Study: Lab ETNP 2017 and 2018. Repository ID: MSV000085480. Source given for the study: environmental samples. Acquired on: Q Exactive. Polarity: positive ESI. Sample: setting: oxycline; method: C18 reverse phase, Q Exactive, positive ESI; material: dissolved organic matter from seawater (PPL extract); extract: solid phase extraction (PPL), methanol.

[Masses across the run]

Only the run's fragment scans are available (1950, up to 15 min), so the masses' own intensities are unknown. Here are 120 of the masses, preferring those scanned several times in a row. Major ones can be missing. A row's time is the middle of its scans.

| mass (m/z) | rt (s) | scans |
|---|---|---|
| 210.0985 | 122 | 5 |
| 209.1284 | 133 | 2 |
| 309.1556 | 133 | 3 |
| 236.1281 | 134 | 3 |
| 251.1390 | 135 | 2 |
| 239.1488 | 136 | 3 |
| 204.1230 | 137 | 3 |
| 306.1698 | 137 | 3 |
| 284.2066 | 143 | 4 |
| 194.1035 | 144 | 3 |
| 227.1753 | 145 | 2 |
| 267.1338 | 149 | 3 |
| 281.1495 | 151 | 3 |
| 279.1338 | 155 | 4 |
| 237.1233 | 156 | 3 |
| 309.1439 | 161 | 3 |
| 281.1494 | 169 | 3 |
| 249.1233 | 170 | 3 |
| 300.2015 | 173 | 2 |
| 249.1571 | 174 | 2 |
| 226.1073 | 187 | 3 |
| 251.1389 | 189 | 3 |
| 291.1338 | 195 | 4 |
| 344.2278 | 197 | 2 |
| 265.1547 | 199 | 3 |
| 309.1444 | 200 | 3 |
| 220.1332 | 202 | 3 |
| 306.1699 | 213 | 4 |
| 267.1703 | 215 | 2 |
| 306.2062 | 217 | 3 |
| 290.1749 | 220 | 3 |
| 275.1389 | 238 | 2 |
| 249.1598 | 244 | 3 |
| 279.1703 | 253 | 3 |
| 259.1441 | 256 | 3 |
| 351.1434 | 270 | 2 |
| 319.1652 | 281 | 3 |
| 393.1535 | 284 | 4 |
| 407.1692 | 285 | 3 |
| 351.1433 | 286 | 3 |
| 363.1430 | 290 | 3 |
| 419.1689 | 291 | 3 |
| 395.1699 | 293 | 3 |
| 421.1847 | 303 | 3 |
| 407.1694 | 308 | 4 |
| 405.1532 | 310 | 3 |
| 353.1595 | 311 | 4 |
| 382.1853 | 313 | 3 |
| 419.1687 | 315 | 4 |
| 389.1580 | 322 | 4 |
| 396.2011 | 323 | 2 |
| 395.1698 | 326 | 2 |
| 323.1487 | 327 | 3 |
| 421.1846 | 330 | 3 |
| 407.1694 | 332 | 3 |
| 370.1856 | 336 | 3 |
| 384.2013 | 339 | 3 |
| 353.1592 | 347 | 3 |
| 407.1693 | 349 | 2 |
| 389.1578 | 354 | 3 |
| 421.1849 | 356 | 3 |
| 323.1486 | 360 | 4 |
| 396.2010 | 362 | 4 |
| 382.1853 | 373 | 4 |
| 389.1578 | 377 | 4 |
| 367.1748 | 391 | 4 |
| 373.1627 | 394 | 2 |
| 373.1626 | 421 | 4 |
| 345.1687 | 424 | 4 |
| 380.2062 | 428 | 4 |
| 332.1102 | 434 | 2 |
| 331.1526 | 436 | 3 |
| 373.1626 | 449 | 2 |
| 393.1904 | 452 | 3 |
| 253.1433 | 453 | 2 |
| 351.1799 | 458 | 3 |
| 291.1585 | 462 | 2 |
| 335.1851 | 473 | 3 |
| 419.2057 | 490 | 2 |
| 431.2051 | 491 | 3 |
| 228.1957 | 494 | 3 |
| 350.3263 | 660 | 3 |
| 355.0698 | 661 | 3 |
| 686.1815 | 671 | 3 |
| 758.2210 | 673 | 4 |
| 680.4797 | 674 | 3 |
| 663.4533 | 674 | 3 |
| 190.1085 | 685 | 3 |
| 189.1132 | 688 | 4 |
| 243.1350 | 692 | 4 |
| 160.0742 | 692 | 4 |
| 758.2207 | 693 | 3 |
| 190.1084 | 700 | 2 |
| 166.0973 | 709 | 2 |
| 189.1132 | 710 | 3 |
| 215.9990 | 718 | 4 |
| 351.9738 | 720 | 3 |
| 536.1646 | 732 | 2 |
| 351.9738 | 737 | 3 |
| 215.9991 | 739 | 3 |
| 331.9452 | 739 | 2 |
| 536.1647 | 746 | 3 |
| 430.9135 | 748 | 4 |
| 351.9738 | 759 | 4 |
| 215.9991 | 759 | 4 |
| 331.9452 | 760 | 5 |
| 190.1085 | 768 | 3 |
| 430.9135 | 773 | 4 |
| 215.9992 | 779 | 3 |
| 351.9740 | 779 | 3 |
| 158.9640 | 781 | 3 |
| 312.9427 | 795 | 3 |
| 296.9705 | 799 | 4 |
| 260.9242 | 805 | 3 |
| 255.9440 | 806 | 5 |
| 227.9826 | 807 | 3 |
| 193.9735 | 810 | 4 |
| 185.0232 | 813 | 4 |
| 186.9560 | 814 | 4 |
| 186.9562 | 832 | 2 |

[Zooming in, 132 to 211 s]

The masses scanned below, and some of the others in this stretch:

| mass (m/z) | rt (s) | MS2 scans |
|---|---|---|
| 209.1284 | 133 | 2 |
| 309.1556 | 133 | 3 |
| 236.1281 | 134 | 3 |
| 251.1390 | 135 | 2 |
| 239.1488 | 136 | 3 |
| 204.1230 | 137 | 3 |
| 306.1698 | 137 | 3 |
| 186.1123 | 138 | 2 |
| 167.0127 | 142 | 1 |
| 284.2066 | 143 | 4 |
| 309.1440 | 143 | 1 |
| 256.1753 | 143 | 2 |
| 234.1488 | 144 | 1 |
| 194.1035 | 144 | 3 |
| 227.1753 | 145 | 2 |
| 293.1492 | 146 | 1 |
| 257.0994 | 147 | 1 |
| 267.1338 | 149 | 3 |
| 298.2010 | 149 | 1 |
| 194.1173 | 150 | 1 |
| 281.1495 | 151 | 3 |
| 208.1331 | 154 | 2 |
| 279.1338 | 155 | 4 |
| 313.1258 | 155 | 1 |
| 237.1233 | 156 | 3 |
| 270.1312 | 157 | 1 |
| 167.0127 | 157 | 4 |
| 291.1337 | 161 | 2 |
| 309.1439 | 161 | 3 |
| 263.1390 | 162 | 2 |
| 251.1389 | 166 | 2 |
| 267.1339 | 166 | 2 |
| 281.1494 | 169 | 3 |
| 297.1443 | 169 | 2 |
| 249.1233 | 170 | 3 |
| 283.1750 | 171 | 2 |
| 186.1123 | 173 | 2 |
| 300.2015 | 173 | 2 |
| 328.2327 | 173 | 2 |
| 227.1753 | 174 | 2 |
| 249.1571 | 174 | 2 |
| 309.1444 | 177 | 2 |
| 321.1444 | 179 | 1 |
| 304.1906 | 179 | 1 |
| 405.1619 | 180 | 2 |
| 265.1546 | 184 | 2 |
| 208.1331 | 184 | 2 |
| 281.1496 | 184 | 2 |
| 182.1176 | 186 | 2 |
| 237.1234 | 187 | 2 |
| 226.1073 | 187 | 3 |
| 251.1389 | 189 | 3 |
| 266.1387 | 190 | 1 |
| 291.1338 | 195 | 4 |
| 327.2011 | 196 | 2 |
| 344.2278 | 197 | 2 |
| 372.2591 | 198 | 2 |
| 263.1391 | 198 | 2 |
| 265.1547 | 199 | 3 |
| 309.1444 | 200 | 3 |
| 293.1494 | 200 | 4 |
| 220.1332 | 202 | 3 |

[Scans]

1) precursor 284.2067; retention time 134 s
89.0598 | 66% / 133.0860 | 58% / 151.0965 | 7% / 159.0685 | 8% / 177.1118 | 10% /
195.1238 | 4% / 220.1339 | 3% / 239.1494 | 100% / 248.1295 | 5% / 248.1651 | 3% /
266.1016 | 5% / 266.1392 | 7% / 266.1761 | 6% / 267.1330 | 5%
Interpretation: Tentatively 3,6,9,12,15-Pentaoxaheptadecan-1-ol, CCOCCOCCOCCOCCOCCO (C12H26O6, [M+NH4]+). (p = 0.53). Likely class: Organooxygen compounds.
Possible structures for C12H26O6 [M+NH4]+ (probability): 0.53 3,6,9,12,15-Pentaoxaheptadecan-1-ol, CCOCCOCCOCCOCCOCCO | 0.47 something else
Peak formulas, by exact mass: 239.1494 C10H23O6+ (C2H7N lost) | 151.0965 C6H15O4+ | 133.0860 C6H13O3+ | 89.0598 C4H9O2+

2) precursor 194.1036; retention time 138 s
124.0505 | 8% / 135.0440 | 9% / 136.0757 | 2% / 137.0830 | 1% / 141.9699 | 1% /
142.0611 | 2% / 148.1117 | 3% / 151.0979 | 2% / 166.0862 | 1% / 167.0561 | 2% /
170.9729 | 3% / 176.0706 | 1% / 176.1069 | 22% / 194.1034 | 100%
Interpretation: Composition C8H12N5O+; not identified further. This scan alone may not settle the call.

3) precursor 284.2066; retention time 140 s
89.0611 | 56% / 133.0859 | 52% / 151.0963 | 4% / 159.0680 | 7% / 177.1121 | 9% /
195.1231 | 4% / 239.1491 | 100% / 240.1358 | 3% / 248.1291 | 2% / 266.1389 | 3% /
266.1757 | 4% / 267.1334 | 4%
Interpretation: Ion formula probably C12H30NO6+. This scan alone may not settle the call. (p = 0.75).
Peak formulas, by exact mass: 239.1491 C10H23O6+ (C2H7N lost) | 195.1231 C8H19O5+ (C4H11NO lost) | 151.0963 C6H15O4+ | 133.0859 C6H13O3+

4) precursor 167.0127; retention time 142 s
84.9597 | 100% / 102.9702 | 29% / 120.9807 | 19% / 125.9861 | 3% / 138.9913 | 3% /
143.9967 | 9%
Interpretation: Likely inorganic or metal-containing ion. (p = 0.80)

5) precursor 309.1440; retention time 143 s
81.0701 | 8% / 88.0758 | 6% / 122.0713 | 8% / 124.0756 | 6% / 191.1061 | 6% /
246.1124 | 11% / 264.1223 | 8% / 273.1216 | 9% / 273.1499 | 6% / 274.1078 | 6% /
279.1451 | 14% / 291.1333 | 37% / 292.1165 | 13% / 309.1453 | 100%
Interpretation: Ion formula probably C15H21N2O5+. (p = 0.67).
Peak formulas, by exact mass: 309.1453 precursor | 291.1333 C15H19N2O4+ (H2O lost) | 274.1078 C15H16NO4+ (H2O + NH3 lost) | 264.1223 C14H18NO4+ (CH3NO lost) | 246.1124 C14H16NO3+ (CH5NO2 lost) | 191.1061 C12H15O2+ | 124.0756 C7H10NO+ | 88.0758 C4H10NO+ | 81.0701 C6H9+

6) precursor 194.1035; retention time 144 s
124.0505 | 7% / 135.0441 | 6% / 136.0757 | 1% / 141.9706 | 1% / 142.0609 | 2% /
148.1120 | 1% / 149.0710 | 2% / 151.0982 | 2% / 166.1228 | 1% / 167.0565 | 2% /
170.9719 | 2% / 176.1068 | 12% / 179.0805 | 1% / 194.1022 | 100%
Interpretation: Composition C8H12N5O+; not identified further. This scan alone may not settle the call.

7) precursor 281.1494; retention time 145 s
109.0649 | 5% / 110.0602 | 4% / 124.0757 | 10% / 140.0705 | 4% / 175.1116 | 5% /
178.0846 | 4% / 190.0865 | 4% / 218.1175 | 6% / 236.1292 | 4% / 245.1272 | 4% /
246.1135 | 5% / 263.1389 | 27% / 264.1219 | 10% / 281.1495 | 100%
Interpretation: Ion formula probably C14H21N2O4+. (p = 0.89).
Peak formulas, by exact mass: 281.1495 precursor | 263.1389 C14H19N2O3+ (H2O lost) | 218.1175 C13H16NO2+ (CH5NO2 lost) | 190.0865 C11H12NO2+ (C3H9NO2 lost) | 175.1116 C12H15O+ | 140.0705 C7H10NO2+ | 124.0757 C7H10NO+ | 110.0602 C6H8NO+ | 109.0649 C7H9O+

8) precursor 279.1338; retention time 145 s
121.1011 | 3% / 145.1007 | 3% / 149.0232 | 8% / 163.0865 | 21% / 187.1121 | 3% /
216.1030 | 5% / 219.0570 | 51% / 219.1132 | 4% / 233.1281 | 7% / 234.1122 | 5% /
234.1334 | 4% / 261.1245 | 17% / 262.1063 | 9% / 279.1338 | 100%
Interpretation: Composition C14H19N2O4+; not identified further. This scan alone may not settle the call.

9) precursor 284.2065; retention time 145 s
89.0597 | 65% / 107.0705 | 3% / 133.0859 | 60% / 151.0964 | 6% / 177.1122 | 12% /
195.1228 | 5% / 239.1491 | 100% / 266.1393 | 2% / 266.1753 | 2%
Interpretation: Tentatively 3,6,9,12,15-Pentaoxaheptadecan-1-ol, CCOCCOCCOCCOCCOCCO (C12H26O6, [M+NH4]+). (p = 0.55). Likely class: Organooxygen compounds.
Possible structures for C12H26O6 [M+NH4]+ (probability): 0.55 3,6,9,12,15-Pentaoxaheptadecan-1-ol, CCOCCOCCOCCOCCOCCO | 0.45 something else
Peak formulas, by exact mass: 239.1491 C10H23O6+ (C2H7N lost) | 195.1228 C8H19O5+ (C4H11NO lost) | 151.0964 C6H15O4+ | 133.0859 C6H13O3+ | 89.0597 C4H9O2+

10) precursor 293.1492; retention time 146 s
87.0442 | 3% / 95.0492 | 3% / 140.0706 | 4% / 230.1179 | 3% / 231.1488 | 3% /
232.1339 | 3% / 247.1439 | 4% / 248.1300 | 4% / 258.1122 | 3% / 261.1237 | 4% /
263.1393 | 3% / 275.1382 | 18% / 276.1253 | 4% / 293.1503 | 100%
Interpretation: Likely formula C15H20N2O4 ([M+H]+, ion C15H21N2O4+). (p = 0.83).
Possible structures for C15H20N2O4 [M+H]+ (probability): 0.40 Epiderstatin, CC1CC(C)C(O)=NC1=CC(=O)CC1CC(=O)N=C(O)C1 | 0.08 Bripiodionen, CC(C)C1OC(=C2C(=O)C(CC(N)=O)N=C2O)C=CC1C | 0.06 CC1CC(C)C(O)=C(C(=N)CC2CC(=O)NC(=O)C2)C1=O | 0.06 CC1(C)CC(=O)C(C(=N)CC2CC(=O)NC(=O)C2)=C(O)C1 | 0.40 something else
Peak formulas, by exact mass: 293.1503 precursor | 275.1382 C15H19N2O3+ (H2O lost) | 263.1393 C14H19N2O3+ (CH2O lost) | 261.1237 C14H17N2O3+ (CH4O lost) | 258.1122 C15H16NO3+ (H2O + NH3 lost) | 247.1439 C14H19N2O2+ (CH2O2 lost) | 232.1339 C14H18NO2+ (CH3NO2 lost) | 231.1488 C14H19N2O+ (CH2O3 lost) | 230.1179 C14H16NO2+ (CH5NO2 lost) | 140.0706 C7H10NO2+ | 95.0492 C6H7O+ | 87.0442 C4H7O2+

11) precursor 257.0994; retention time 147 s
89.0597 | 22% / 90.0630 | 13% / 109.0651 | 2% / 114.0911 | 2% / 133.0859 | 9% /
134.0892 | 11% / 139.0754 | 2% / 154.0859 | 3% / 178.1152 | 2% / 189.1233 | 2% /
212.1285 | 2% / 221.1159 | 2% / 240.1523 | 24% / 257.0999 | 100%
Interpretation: Composition C10H18NaO6+; not identified further. This ion alone may not settle the call.

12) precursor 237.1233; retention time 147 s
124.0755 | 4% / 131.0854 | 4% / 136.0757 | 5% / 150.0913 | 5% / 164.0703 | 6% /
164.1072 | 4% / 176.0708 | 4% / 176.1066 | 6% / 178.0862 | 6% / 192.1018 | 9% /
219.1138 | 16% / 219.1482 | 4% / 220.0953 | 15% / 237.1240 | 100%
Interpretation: Composition C12H17N2O3+; not identified further. (p = 0.99).
Peak formulas, by exact mass: 237.1240 precursor | 192.1018 C11H14NO2+ (CH3NO lost) | 178.0862 C10H12NO2+ (C2H5NO lost) | 176.1066 C11H14NO+ (CH3NO2 lost) | 176.0708 C10H10NO2+ (C2H7NO lost) | 164.1072 C10H14NO+ (C2H3NO2 lost) | 164.0703 C9H10NO2+ (C3H7NO lost) | 150.0913 C9H12NO+ (C3H5NO2 lost) | 136.0757 C8H10NO+ | 131.0854 C10H11+ | 124.0755 C7H10NO+

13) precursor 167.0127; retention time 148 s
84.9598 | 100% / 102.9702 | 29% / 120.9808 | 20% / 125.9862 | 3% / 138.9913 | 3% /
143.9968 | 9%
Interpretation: Likely inorganic or metal-containing ion. (p = 0.80)

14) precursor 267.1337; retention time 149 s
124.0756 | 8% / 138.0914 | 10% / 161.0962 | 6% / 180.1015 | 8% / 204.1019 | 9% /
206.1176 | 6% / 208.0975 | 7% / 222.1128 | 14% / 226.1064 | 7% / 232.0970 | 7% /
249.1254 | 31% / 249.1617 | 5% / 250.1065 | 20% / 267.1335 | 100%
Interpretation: Composition C13H19N2O4+; not identified further. (p = 0.99).
Peak formulas, by exact mass: 267.1335 precursor | 250.1065 C13H16NO4+ (NH3 lost) | 232.0970 C13H14NO3+ (H2O + NH3 lost) | 222.1128 C12H16NO3+ (CH3NO lost) | 208.0975 C11H14NO3+ (C2H5NO lost) | 206.1176 C12H16NO2+ (CH3NO2 lost) | 204.1019 C12H14NO2+ (CH5NO2 lost) | 180.1015 C10H14NO2+ (C3H5NO2 lost) | 161.0962 C11H13O+ | 138.0914 C8H12NO+ | 124.0756 C7H10NO+

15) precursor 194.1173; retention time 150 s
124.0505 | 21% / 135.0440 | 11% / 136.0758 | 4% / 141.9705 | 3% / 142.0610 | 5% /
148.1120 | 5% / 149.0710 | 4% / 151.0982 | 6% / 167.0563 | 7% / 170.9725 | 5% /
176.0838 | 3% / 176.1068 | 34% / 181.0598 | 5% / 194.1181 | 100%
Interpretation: Composition C11H16NO2+; not identified further. This scan alone may not settle the call. (p = 0.97).
Peak formulas, by exact mass: 194.1181 precursor | 176.1068 C11H14NO+ (H2O lost) | 148.1120 C10H14N+ (CH2O2 lost) | 136.0758 C8H10NO+ (C3H6O lost) | 135.0440 C8H7O2+ (C3H9N lost)

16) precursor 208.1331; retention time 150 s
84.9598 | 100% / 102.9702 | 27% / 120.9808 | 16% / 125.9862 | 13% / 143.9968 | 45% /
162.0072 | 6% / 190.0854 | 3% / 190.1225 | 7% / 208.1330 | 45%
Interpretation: Ion formula probably C12H18NO2+. The call may need more than this one scan. Some main peaks are unassigned, so the spectrum may be mixed.

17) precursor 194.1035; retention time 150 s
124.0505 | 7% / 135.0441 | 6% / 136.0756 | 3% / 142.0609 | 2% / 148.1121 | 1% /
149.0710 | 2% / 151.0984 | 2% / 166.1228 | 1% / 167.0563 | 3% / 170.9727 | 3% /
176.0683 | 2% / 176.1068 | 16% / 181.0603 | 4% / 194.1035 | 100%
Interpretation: Composition C8H12N5O+; not identified further. This scan alone may not settle the call.

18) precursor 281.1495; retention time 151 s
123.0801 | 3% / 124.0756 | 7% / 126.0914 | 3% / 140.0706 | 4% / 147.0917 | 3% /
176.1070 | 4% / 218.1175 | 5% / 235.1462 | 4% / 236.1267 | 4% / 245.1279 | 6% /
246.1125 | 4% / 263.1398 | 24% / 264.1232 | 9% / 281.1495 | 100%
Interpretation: Composition C14H21N2O4+; not identified further. This scan alone may not settle the call. (p = 0.98).
Peak formulas, by exact mass: 281.1495 precursor | 264.1232 C14H18NO4+ (NH3 lost) | 263.1398 C14H19N2O3+ (H2O lost) | 246.1125 C14H16NO3+ (H2O + NH3 lost) | 245.1279 C14H17N2O2+ (2 H2O lost) | 218.1175 C13H16NO2+ (CH5NO2 lost) | 176.1070 C11H14NO+ | 147.0917 C9H11N2+ | 140.0706 C7H10NO2+ | 126.0914 C7H12NO+ | 124.0756 C7H10NO+ | 123.0801 C8H11O+

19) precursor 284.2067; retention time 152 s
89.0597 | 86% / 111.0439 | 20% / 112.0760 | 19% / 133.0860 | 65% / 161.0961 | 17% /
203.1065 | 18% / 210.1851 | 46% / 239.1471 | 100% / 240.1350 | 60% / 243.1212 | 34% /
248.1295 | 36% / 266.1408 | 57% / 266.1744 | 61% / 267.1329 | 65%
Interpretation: Composition C12H30NO6+; not identified further. This scan alone may not settle the call.

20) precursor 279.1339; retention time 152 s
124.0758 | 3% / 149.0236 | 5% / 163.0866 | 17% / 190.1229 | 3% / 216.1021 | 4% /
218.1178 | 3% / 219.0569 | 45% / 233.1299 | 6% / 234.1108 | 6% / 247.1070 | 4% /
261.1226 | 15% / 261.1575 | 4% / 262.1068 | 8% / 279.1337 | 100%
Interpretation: Composition C14H19N2O4+; not identified further. This scan alone may not settle the call.

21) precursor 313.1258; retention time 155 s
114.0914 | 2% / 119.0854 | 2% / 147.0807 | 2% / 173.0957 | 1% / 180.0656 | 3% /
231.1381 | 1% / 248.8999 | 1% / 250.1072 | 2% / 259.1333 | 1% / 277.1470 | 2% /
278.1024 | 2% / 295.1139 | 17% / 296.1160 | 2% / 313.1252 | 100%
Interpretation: Ion formula probably C13H22NaO7+.

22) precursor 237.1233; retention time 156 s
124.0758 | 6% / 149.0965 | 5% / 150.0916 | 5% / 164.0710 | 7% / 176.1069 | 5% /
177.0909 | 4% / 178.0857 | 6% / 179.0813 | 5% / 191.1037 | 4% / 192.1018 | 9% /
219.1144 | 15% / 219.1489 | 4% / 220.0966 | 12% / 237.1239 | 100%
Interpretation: Composition C12H17N2O3+; not identified further. (p = 0.99).
Peak formulas, by exact mass: 237.1239 precursor | 220.0966 C12H14NO3+ (NH3 lost) | 192.1018 C11H14NO2+ (CH3NO lost) | 179.0813 C9H11N2O2+ (C3H6O lost) | 178.0857 C10H12NO2+ (C2H5NO lost) | 177.0909 C11H13O2+ (CH4N2O lost) | 176.1069 C11H14NO+ (CH3NO2 lost) | 164.0710 C9H10NO2+ (C3H7NO lost) | 150.0916 C9H12NO+ (C3H5NO2 lost) | 149.0965 C10H13O+ (C2H4N2O2 lost) | 124.0758 C7H10NO+

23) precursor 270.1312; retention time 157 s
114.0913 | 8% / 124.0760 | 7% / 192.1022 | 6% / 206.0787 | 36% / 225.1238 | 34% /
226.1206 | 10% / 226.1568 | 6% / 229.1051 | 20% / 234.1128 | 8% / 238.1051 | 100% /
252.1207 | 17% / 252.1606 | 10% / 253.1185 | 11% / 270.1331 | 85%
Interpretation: Precursor loses H2O to 252.1207, CH4O to 238.1051. Low-mass fragments fit 114.0913 C6H12NO+. No formula scored well. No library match.

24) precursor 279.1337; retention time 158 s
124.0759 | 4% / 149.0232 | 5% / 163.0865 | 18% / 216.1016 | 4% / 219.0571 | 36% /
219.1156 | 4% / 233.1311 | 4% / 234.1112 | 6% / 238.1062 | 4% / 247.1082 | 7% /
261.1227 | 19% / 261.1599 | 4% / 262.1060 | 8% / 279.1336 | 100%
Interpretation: Composition C14H19N2O4+; not identified further. This scan alone may not settle the call.

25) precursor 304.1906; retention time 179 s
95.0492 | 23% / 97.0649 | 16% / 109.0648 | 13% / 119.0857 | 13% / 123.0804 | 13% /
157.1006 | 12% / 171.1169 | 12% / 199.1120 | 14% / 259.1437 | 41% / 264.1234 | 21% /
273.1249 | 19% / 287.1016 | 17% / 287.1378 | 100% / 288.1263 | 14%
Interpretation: Ion formula probably C18H26NO3+. Some main peaks are unassigned, so the spectrum may be mixed.

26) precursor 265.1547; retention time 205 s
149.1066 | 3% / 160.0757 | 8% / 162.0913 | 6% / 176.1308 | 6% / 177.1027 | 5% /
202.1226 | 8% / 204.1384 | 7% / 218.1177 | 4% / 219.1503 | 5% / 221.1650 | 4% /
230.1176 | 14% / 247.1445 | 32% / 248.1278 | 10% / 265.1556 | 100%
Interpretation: Composition C14H21N2O3+; not identified further. (p = 1.00).
Peak formulas, by exact mass: 265.1556 precursor | 248.1278 C14H18NO3+ (NH3 lost) | 247.1445 C14H19N2O2+ (H2O lost) | 230.1176 C14H16NO2+ (H2O + NH3 lost) | 221.1650 C13H21N2O+ (CO2 lost) | 218.1177 C13H16NO2+ (CH5NO lost) | 204.1384 C13H18NO+ (CH3NO2 lost) | 202.1226 C13H16NO+ (CH5NO2 lost) | 177.1027 C10H13N2O+ (C4H8O2 lost) | 176.1308 C11H16N2+• | 162.0913 C10H12NO+ | 160.0757 C10H10NO+ | 149.1066 C9H13N2+

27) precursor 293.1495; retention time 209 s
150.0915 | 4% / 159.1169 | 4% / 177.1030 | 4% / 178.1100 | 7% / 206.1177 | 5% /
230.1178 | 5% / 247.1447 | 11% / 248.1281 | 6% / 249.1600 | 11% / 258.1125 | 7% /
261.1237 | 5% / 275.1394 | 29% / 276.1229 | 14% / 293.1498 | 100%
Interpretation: Composition C15H21N2O4+; not identified further. (p = 1.00).
Possible structures for C15H20N2O4 [M+H]+ (probability): 0.08 Bripiodionen, CC(C)C1OC(=C2C(=O)C(CC(N)=O)N=C2O)C=CC1C | 0.04 Epiderstatin, CC1CC(C)C(O)=NC1=CC(=O)CC1CC(=O)N=C(O)C1 | 0.88 something else
Peak formulas, by exact mass: 293.1498 precursor | 276.1229 C15H18NO4+ (NH3 lost) | 275.1394 C15H19N2O3+ (H2O lost) | 261.1237 C14H17N2O3+ (CH4O lost) | 258.1125 C15H16NO3+ (H2O + NH3 lost) | 249.1600 C14H21N2O2+ (CO2 lost) | 248.1281 C14H18NO3+ (CH3NO lost) | 247.1447 C14H19N2O2+ (CH2O2 lost) | 230.1178 C14H16NO2+ (CH5NO2 lost) | 206.1177 C12H16NO2+ (C3H5NO2 lost) | 178.1100 C10H14N2O+• | 177.1030 C10H13N2O+ | 159.1169 C12H15+ | 150.0915 C9H12NO+

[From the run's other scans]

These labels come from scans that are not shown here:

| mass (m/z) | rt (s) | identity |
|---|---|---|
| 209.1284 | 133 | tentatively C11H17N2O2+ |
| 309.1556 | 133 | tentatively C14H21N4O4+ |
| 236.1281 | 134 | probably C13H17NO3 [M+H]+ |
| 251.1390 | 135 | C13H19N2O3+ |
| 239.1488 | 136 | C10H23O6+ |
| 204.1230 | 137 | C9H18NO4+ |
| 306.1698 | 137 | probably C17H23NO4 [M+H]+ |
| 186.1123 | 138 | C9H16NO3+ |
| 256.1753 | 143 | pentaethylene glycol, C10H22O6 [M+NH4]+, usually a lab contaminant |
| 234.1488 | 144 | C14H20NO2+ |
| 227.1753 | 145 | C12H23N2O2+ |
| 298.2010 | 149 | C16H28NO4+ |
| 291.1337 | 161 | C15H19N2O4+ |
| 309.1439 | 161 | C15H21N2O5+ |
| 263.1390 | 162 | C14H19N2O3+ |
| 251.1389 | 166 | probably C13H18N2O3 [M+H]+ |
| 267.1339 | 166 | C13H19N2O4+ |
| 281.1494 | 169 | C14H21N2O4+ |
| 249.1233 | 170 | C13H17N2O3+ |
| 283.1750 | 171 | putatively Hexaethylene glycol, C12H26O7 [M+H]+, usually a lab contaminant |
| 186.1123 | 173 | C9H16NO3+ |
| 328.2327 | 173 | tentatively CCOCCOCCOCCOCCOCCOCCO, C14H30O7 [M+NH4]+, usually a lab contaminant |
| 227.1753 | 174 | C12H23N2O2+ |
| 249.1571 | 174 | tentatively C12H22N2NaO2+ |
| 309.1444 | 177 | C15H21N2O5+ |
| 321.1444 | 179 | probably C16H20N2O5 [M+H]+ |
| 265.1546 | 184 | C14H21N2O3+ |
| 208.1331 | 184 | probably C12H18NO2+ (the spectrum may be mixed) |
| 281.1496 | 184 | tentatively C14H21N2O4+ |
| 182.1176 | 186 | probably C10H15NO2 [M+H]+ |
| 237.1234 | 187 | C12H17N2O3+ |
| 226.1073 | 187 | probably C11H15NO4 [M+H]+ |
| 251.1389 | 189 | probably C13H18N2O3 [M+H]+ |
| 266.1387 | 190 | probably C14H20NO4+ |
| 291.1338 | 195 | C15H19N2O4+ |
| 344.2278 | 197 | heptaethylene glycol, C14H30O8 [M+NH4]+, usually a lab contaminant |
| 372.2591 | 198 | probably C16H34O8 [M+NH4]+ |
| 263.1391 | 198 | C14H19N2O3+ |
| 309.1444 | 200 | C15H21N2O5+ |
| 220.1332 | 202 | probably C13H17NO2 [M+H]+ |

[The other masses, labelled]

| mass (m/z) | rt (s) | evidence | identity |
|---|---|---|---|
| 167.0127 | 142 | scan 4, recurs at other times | probably an inorganic or metal-containing ion (perhaps background, or a peak's tail) |
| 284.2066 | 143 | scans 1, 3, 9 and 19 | tentatively 3,6,9,12,15-Pentaoxaheptadecan-1-ol, C12H26O6 [M+NH4]+, usually a lab contaminant |
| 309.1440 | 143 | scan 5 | tentatively C15H21N2O5+ |
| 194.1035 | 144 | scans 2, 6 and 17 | probably C8H12N5O+ |
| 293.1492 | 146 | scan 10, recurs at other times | probably C15H20N2O4 [M+H]+ (perhaps background, or a peak's tail) |
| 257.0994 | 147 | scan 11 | probably C10H18NaO6+ |
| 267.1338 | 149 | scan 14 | C13H19N2O4+ |
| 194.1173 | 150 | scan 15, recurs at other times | probably C11H16NO2+ (perhaps background, or a peak's tail) |
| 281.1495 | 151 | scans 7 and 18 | tentatively C14H21N2O4+ |
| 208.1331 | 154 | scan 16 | tentatively C12H18NO2+ (the spectrum may be mixed) |
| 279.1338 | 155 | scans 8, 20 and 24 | probably C14H19N2O4+ |
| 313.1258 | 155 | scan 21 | tentatively C13H22NaO7+ |
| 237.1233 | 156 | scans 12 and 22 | C12H17N2O3+ |
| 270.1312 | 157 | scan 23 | unlabelled |
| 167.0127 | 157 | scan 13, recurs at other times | probably an inorganic or metal-containing ion (perhaps background, or a peak's tail) |
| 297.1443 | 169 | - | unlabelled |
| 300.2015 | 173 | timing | probably [M+NH4]+ of the molecule that gives 283.1750 (putatively Hexaethylene glycol), usually a lab contaminant |
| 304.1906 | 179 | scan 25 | tentatively C18H26NO3+ (the spectrum may be mixed) |
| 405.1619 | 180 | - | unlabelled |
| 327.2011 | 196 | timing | probably [M+H]+ of the molecule that gives 344.2278 (heptaethylene glycol), usually a lab contaminant |
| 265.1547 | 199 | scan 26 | C14H21N2O3+ |
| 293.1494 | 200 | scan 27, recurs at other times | C15H21N2O4+ (perhaps background, or a peak's tail) |

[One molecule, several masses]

- At 171 s, 2 masses probably come from one molecule, putatively Hexaethylene glycol (C12H26O7), usually a lab contaminant: 283.1750 [M+H]+ and 300.2015 [M+NH4]+.
- At 197 s, 2 masses probably come from one molecule, heptaethylene glycol (C14H30O8), usually a lab contaminant: 344.2278 [M+NH4]+ and 327.2011 [M+H]+.